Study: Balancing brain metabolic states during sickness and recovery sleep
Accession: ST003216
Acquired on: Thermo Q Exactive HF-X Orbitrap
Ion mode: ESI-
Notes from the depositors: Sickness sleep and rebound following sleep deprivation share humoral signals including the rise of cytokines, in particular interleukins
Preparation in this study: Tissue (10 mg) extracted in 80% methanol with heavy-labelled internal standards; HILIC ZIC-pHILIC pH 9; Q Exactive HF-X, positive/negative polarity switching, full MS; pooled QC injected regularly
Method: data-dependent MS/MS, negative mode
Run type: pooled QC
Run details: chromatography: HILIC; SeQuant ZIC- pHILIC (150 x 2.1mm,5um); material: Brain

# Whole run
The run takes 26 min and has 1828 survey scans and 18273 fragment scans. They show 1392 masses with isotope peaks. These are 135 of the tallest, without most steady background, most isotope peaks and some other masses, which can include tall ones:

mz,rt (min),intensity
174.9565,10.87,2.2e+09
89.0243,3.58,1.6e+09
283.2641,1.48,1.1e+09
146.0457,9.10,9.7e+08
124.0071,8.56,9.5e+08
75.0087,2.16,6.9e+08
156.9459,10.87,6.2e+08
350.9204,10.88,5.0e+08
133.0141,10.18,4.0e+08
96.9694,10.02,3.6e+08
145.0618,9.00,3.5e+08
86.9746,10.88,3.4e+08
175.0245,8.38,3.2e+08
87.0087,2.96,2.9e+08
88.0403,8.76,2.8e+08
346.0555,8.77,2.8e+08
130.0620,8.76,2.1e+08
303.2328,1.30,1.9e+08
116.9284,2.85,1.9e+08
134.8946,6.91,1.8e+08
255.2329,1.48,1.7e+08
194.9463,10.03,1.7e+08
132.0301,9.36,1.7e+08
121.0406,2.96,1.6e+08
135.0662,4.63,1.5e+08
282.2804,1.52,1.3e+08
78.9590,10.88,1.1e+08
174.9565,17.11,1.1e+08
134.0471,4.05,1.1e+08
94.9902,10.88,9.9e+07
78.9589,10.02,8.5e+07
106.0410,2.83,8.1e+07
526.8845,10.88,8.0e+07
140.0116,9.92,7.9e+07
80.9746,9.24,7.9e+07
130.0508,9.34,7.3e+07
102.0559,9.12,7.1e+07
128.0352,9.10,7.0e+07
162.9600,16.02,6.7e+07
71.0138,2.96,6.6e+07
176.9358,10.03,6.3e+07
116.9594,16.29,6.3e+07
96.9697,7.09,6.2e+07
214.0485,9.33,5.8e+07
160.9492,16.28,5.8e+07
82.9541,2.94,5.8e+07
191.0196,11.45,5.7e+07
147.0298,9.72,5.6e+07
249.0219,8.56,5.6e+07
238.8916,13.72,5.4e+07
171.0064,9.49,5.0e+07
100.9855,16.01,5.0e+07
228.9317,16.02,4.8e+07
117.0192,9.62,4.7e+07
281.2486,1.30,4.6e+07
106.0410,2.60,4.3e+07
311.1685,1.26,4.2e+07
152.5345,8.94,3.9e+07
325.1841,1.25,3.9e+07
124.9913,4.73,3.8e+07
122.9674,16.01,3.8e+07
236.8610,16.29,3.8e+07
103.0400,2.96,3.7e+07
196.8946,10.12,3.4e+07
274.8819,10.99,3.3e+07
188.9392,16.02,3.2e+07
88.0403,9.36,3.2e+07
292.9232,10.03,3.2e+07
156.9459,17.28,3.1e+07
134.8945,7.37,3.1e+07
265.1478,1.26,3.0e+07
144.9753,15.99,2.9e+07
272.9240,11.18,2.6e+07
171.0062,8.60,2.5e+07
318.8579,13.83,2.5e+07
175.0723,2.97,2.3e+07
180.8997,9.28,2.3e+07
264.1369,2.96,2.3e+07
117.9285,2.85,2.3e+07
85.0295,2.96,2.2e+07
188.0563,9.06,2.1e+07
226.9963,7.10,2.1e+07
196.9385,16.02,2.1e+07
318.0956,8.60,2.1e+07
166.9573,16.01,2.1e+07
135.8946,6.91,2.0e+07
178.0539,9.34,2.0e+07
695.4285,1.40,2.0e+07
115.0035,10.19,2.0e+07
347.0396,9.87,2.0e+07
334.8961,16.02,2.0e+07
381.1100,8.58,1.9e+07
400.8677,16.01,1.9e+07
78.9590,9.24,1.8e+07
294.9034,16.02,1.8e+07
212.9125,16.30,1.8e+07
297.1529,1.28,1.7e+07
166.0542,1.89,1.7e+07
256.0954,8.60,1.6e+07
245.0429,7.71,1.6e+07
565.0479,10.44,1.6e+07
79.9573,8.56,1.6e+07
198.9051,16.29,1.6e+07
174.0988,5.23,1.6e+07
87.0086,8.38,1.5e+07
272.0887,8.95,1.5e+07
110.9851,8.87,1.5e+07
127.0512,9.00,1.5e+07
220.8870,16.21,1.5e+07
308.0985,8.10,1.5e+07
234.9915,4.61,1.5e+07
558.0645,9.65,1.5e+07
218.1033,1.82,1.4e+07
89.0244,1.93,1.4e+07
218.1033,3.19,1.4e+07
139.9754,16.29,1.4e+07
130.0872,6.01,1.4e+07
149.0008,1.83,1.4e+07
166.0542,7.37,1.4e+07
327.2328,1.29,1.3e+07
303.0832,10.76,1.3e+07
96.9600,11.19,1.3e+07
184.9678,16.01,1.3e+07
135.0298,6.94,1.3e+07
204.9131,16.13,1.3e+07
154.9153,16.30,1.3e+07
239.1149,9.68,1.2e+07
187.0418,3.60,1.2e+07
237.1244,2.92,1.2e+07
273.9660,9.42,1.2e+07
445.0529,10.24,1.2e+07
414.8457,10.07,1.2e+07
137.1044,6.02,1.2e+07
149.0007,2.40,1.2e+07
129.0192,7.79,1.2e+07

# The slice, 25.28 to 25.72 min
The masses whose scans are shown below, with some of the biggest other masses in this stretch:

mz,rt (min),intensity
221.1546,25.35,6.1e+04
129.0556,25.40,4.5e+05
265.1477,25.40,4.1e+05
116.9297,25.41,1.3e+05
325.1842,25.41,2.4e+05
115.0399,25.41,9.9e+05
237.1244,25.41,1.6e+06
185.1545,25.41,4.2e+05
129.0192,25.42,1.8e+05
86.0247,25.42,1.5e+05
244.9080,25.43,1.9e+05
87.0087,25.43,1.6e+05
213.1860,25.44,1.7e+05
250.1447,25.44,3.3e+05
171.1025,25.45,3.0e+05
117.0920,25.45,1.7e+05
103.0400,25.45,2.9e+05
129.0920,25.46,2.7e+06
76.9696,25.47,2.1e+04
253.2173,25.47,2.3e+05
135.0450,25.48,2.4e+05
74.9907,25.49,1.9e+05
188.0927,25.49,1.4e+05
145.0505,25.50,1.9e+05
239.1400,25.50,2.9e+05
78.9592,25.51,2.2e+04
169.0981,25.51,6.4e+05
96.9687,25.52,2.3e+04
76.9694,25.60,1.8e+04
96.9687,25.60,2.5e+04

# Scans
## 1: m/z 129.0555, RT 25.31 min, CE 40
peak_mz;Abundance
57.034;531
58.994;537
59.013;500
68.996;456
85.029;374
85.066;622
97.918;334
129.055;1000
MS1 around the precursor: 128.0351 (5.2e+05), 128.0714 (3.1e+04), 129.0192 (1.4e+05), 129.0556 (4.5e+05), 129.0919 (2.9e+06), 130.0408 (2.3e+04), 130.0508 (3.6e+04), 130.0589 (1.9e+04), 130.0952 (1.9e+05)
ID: Ion formula C6H9O3-; adduct and structure open.
Assigned peaks: 57.034 C3H5O- loss of C3H4O2; 59.013 C2H3O2- loss of C4H6O; 85.029 C4H5O2- loss of C2H4O; 85.066 C5H9O- loss of CO2; 129.055 C6H9O3- (precursor)

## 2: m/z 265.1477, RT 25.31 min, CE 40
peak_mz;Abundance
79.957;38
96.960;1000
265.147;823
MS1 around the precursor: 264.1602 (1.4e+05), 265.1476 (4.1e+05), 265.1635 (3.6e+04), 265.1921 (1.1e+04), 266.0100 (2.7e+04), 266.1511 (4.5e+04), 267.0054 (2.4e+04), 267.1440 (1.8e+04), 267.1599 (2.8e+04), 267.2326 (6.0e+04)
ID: Dodecyl sulfate, CCCCCCCCCCCCOS(=O)(=O)O or a close isomer (C12H26O4S, [M-H]-).
Assigned peaks: 96.960 HO4S-; 265.147 C12H25O4S- (precursor)

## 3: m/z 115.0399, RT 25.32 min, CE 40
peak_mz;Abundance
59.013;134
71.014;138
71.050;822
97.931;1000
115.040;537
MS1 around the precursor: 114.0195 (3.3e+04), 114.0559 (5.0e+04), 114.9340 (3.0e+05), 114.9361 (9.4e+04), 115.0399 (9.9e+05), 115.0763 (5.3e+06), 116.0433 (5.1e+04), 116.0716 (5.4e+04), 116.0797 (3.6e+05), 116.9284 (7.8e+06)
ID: Ion C5H7O3-, likely [M-H]- of C5H8O3; structure open. The spectrum may be mixed.
Assigned peaks: 59.013 C2H3O2- loss of C3H4O; 71.014 C3H3O2- loss of C2H4O; 71.050 C4H7O- loss of CO2; 115.040 C5H7O3- (precursor)
Chance of each structure for C5H8O3 [M-H]-: Levulinic acid, CC(=O)CCC(=O)O: 0.15; 2-Oxopentanoic acid, CCCC(=O)C(=O)O: 0.03; none of these: 0.82

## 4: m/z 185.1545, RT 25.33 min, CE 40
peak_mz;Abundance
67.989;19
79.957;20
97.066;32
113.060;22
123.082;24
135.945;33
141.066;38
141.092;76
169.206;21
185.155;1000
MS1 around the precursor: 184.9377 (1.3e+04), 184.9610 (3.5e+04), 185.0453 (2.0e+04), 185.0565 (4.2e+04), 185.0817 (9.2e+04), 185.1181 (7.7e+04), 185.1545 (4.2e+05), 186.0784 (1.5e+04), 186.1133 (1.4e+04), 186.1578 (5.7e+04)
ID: Ion C11H21O2-, likely [M-H]- of C11H22O2; structure open.
Assigned peaks: 97.066 C6H9O- loss of C5H12O; 113.060 C6H9O2- loss of C5H12; 123.082 C8H11O-; 141.092 C8H13O2- loss of C3H8; 185.155 C11H21O2- (precursor)

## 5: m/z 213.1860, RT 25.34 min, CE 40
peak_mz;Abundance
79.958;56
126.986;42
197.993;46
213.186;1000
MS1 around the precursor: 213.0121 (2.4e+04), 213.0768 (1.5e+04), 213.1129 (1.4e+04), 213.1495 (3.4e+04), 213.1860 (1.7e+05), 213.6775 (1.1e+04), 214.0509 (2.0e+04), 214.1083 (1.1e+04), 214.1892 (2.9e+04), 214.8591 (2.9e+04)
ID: Ion formula C13H25O2-; adduct and structure open.

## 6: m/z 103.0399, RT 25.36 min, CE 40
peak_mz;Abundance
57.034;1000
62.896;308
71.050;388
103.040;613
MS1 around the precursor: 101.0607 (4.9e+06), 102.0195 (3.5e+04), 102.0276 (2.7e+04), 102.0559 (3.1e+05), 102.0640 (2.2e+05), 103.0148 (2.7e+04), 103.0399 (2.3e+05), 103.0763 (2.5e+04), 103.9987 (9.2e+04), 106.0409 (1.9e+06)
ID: Ion formula C4H7O3-; adduct and structure open.
Assigned peaks: 57.034 C3H5O- loss of CH2O2; 103.040 C4H7O3- (precursor)

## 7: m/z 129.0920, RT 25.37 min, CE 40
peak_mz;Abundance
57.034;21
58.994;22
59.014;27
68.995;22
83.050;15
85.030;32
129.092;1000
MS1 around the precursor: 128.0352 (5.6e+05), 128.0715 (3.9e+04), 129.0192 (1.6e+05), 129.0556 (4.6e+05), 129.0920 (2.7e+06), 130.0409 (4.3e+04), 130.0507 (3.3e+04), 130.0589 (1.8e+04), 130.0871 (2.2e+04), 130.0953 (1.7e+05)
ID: Ion C7H13O2-, likely [M-H]- of C7H14O2; structure open.
Assigned peaks: 57.034 C3H5O- loss of C4H8O; 59.014 C2H3O2- loss of C5H10; 83.050 C5H7O- loss of C2H6O; 85.030 C4H5O2- loss of C3H8; 129.092 C7H13O2- (precursor)

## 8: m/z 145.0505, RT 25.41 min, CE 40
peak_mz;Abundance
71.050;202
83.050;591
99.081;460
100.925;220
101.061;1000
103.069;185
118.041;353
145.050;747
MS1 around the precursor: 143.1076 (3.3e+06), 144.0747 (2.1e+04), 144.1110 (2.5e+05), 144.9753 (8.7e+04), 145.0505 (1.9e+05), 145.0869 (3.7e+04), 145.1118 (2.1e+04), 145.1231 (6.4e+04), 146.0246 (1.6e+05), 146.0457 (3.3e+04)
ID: Ion formula C6H9O4-; adduct and structure open.
Assigned peaks: 71.050 C4H7O- loss of C2H2O3; 83.050 C5H7O- loss of CH2O3; 101.061 C5H9O2- loss of CO2; 145.050 C6H9O4- (precursor)

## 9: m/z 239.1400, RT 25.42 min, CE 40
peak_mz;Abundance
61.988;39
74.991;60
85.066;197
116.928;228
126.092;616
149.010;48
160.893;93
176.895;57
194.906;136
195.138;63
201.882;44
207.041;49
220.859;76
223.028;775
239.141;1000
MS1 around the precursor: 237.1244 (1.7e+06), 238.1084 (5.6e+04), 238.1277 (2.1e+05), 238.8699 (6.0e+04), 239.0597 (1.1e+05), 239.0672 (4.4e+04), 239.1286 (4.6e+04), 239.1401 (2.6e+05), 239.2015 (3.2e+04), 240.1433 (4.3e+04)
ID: Best ion formula, uncertain: C12H19N2O3-. The spectrum may be mixed.

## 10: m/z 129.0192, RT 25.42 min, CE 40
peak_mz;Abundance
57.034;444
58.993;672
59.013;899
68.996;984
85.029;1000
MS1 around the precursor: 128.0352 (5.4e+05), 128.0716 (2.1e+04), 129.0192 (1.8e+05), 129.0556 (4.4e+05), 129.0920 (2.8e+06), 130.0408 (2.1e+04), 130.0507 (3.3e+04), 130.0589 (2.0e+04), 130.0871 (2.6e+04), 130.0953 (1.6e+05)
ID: Ion formula C5H5O4-; adduct and structure open.
Assigned peaks: 57.034 C3H5O- loss of C2O3; 59.013 C2H3O2- loss of C3H2O2; 85.029 C4H5O2- loss of CO2

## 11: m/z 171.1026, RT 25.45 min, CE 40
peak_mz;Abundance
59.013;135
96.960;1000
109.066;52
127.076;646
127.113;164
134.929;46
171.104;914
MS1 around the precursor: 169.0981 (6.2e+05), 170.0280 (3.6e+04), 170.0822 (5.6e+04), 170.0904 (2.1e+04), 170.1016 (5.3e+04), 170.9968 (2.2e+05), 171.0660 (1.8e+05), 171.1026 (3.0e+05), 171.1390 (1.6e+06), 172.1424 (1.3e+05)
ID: Best ion formula, uncertain: C9H15O3-. The spectrum may be mixed.

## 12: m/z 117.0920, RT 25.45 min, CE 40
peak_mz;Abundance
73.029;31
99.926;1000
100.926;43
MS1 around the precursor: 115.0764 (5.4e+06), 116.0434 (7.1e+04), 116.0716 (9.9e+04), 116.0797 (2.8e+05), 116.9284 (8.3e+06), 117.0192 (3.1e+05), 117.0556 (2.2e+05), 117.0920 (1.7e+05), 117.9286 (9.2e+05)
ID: Best ion formula, uncertain: C6H13O2-. The spectrum may be mixed.

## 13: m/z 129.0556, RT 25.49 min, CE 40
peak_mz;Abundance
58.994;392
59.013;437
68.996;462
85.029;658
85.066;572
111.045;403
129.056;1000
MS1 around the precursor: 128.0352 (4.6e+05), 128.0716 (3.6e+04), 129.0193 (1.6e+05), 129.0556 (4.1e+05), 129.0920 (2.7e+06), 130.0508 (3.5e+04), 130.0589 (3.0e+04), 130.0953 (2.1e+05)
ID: Ion formula C6H9O3-; adduct and structure open.
Assigned peaks: 59.013 C2H3O2- loss of C4H6O; 85.029 C4H5O2- loss of C2H4O; 85.066 C5H9O- loss of CO2; 111.045 C6H7O2- loss of H2O; 129.056 C6H9O3- (precursor)

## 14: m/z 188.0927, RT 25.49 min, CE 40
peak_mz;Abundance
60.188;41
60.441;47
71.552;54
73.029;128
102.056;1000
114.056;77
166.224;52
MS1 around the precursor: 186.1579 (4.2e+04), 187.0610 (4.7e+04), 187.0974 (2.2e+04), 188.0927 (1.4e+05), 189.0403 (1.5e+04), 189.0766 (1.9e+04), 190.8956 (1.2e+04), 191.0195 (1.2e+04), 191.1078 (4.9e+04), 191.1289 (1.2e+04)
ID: Ion formula C8H14NO4-; adduct and structure open.
Assigned peaks: 73.029 C3H5O2-; 102.056 C4H8NO2- loss of C4H6O2; 114.056 C5H8NO2- loss of C3H6O2

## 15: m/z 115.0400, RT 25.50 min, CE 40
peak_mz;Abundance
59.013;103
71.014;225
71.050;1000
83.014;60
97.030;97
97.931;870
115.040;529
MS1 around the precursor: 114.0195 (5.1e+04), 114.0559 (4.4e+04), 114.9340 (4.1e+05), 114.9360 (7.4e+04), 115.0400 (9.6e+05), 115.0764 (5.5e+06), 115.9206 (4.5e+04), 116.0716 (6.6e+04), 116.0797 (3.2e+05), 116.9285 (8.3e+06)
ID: Ion C5H7O3-, likely [M-H]- of C5H8O3; structure open.
Assigned peaks: 59.013 C2H3O2- loss of C3H4O; 71.014 C3H3O2- loss of C2H4O; 71.050 C4H7O- loss of CO2; 83.014 C4H3O2- loss of CH4O; 97.030 C5H5O2- loss of H2O; 115.040 C5H7O3- (precursor)
Chance of each structure for C5H8O3 [M-H]-: 5-oxopentanoate, O=CCCCC(=O)O: 0.27; 6-hydroxyoxan-2-one, O=C1CCCC(O)O1: 0.03; none of these: 0.70

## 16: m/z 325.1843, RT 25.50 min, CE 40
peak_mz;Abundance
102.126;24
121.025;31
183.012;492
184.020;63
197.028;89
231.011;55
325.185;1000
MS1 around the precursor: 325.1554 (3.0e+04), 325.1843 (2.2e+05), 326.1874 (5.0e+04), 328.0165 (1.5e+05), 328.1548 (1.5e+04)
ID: Tentatively 4-dodecan-6-ylbenzenesulfonic acid, CCCCCCC(CCCCC)c1ccc(S(=O)(=O)O)cc1 or a related isomer (C18H30O3S, [M-H]-).
Assigned peaks: 183.012 C8H7O3S-; 184.020 C8H8O3S-•; 197.028 C9H9O3S-; 325.185 C18H29O3S- (precursor)

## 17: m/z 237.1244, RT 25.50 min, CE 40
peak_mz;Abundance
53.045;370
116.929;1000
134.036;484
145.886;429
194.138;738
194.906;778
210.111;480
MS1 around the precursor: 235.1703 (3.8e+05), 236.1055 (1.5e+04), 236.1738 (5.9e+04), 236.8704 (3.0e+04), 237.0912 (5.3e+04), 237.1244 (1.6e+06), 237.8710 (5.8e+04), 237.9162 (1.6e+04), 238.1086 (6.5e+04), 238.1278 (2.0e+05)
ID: Best ion formula, uncertain: C12H17N2O3-. Some main peaks are unassigned, so the spectrum may be mixed.

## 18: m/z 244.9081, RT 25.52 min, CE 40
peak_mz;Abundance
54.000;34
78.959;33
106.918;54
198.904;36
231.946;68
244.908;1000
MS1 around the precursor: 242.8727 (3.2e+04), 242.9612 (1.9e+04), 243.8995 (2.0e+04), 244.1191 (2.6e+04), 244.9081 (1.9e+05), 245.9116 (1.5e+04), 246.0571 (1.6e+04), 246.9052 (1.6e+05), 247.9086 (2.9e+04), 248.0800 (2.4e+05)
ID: Likely inorganic or metal-containing ion.

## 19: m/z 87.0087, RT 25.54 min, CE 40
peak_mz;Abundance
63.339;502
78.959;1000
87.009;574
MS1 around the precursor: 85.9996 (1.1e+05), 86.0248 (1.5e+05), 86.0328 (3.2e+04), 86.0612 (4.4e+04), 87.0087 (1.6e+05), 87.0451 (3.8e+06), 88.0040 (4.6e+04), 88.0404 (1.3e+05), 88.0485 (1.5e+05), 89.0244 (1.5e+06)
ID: Ion formula C3H3O3-; adduct and structure open. This ion alone may not settle the call. The spectrum may be mixed.

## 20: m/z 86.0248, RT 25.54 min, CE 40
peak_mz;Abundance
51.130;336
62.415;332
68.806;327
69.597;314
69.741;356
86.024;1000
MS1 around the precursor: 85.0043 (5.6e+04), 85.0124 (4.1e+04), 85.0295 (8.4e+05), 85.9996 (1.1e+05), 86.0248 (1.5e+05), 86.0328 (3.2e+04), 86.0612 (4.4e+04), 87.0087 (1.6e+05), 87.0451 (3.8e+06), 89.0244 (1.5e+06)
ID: Ion formula C3H4NO2-; adduct and structure open. This ion alone may not settle the call. The spectrum may be mixed.

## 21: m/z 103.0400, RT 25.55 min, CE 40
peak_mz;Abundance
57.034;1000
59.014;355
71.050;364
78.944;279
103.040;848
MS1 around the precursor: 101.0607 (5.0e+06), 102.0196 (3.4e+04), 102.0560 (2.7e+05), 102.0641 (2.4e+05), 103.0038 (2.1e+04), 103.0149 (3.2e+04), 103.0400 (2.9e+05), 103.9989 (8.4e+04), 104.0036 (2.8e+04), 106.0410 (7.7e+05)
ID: Ion formula C4H7O3-; adduct and structure open.
Assigned peaks: 57.034 C3H5O- loss of CH2O2; 59.014 C2H3O2- loss of C2H4O; 103.040 C4H7O3- (precursor)

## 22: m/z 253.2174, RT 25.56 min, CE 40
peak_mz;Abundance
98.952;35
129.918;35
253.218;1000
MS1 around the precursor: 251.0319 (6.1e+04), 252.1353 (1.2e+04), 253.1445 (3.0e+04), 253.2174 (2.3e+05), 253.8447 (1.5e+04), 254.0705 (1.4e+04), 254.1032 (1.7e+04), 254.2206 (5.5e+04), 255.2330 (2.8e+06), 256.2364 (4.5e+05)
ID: Ion formula C16H29O2-; adduct and structure open. This scan alone may not settle the call.

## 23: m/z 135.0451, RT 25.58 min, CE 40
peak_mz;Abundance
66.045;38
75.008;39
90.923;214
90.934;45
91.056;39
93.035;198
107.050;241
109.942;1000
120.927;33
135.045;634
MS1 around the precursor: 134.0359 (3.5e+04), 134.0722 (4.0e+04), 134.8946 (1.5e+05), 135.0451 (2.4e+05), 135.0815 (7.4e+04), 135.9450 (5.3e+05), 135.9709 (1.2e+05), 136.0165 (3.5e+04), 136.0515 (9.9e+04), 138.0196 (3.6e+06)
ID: Ion C8H7O2-, likely [M-H]- of C8H8O2; structure open. The spectrum may be mixed.

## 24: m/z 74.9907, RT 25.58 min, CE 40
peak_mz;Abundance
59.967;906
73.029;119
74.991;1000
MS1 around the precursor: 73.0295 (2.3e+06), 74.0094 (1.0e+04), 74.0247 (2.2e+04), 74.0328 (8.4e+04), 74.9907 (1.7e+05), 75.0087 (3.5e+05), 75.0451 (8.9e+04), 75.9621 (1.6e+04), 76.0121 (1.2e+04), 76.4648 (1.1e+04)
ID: Ion C2H3OS-, likely [M-H]- of C2H4OS; structure open. The spectrum may be mixed.
Chance of each structure for C2H4OS [M-H]-: Thioacetic acid, CC(=O)S: 0.55; none of these: 0.45

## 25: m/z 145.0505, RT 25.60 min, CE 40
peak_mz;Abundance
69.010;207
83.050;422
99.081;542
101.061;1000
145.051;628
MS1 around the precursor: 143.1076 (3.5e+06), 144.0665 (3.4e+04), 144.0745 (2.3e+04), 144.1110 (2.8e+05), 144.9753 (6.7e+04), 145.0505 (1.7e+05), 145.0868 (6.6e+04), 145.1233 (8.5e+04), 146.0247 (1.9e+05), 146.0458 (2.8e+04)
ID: Ion formula C6H9O4-; adduct and structure open.
Assigned peaks: 83.050 C5H7O- loss of CH2O3; 101.061 C5H9O2- loss of CO2; 145.051 C6H9O4- (precursor)

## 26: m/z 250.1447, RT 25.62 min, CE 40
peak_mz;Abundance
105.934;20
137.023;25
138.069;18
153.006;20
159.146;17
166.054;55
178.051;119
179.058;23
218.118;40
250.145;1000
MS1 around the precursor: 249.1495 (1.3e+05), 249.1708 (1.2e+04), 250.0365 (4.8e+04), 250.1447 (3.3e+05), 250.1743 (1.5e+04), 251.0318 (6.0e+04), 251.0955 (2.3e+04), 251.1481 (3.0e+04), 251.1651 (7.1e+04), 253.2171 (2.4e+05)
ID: Ion C14H20NO3-, likely [M-H]- of C14H21NO3; structure open.
Assigned peaks: 137.023 C7H5O3-; 138.069 C8H10O2-•; 178.051 C9H8NO3- loss of C5H12; 179.058 C9H9NO3-•; 218.118 C13H16NO2- loss of CH4O; 250.145 C14H20NO3- (precursor)

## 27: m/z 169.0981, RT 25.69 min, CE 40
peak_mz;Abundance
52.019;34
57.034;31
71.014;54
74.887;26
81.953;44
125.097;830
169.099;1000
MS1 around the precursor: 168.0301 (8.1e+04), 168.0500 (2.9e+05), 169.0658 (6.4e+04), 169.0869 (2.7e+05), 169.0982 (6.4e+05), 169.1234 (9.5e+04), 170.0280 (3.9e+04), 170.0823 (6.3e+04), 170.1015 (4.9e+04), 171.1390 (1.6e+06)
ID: Ion formula C8H13N2O2-; adduct and structure open.

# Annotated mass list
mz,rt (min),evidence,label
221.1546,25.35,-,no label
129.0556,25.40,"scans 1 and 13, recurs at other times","C6H9O3- (perhaps background, or a peak's tail)"
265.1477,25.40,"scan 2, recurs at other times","Dodecyl sulfate or an isomer, C12H26O4S [M-H]-, usually a lab contaminant (perhaps background, or a peak's tail)"
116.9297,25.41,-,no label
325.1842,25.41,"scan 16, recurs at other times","tentatively 4-dodecan-6-ylbenzenesulfonic acid or an isomer, C18H30O3S [M-H]-, usually a lab contaminant (perhaps background, or a peak's tail)"
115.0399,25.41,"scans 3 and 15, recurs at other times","probably C5H8O3 [M-H]- (the spectrum may be mixed) (perhaps background, or a peak's tail)"
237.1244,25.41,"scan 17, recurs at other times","tentatively C12H17N2O3- (the spectrum may be mixed) (perhaps background, or a peak's tail)"
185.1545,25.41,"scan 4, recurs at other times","probably C11H22O2 [M-H]- (perhaps background, or a peak's tail)"
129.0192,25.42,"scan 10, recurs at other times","C5H5O4- (perhaps background, or a peak's tail)"
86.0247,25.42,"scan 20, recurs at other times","probably C3H4NO2- (the spectrum may be mixed) (perhaps background, or a peak's tail)"
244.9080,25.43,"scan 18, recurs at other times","probably an inorganic or metal-containing ion (perhaps background, or a peak's tail)"
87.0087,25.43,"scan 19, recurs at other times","probably C3H3O3- (the spectrum may be mixed) (perhaps background, or a peak's tail)"
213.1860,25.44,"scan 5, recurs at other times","probably C13H25O2- (perhaps background, or a peak's tail)"
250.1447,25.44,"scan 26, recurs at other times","probably C14H21NO3 [M-H]- (perhaps background, or a peak's tail)"
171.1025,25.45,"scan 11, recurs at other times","tentatively C9H15O3- (the spectrum may be mixed) (perhaps background, or a peak's tail)"
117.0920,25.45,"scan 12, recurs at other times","tentatively C6H13O2- (the spectrum may be mixed) (perhaps background, or a peak's tail)"
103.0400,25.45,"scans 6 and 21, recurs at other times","C4H7O3- (perhaps background, or a peak's tail)"
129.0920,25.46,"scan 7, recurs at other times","probably C7H14O2 [M-H]- (perhaps background, or a peak's tail)"
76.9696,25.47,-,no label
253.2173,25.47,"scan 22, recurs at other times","probably C16H29O2- (perhaps background, or a peak's tail)"
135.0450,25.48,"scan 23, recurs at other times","probably C8H8O2 [M-H]- (the spectrum may be mixed) (perhaps background, or a peak's tail)"
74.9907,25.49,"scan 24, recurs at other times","probably C2H4OS [M-H]- (the spectrum may be mixed) (perhaps background, or a peak's tail)"
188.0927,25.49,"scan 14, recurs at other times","C8H14NO4- (perhaps background, or a peak's tail)"
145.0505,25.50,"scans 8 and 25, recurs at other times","C6H9O4- (perhaps background, or a peak's tail)"
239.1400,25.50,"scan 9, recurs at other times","tentatively C12H19N2O3- (the spectrum may be mixed) (perhaps background, or a peak's tail)"
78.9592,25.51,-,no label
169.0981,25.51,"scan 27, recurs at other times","probably C8H13N2O2- (perhaps background, or a peak's tail)"
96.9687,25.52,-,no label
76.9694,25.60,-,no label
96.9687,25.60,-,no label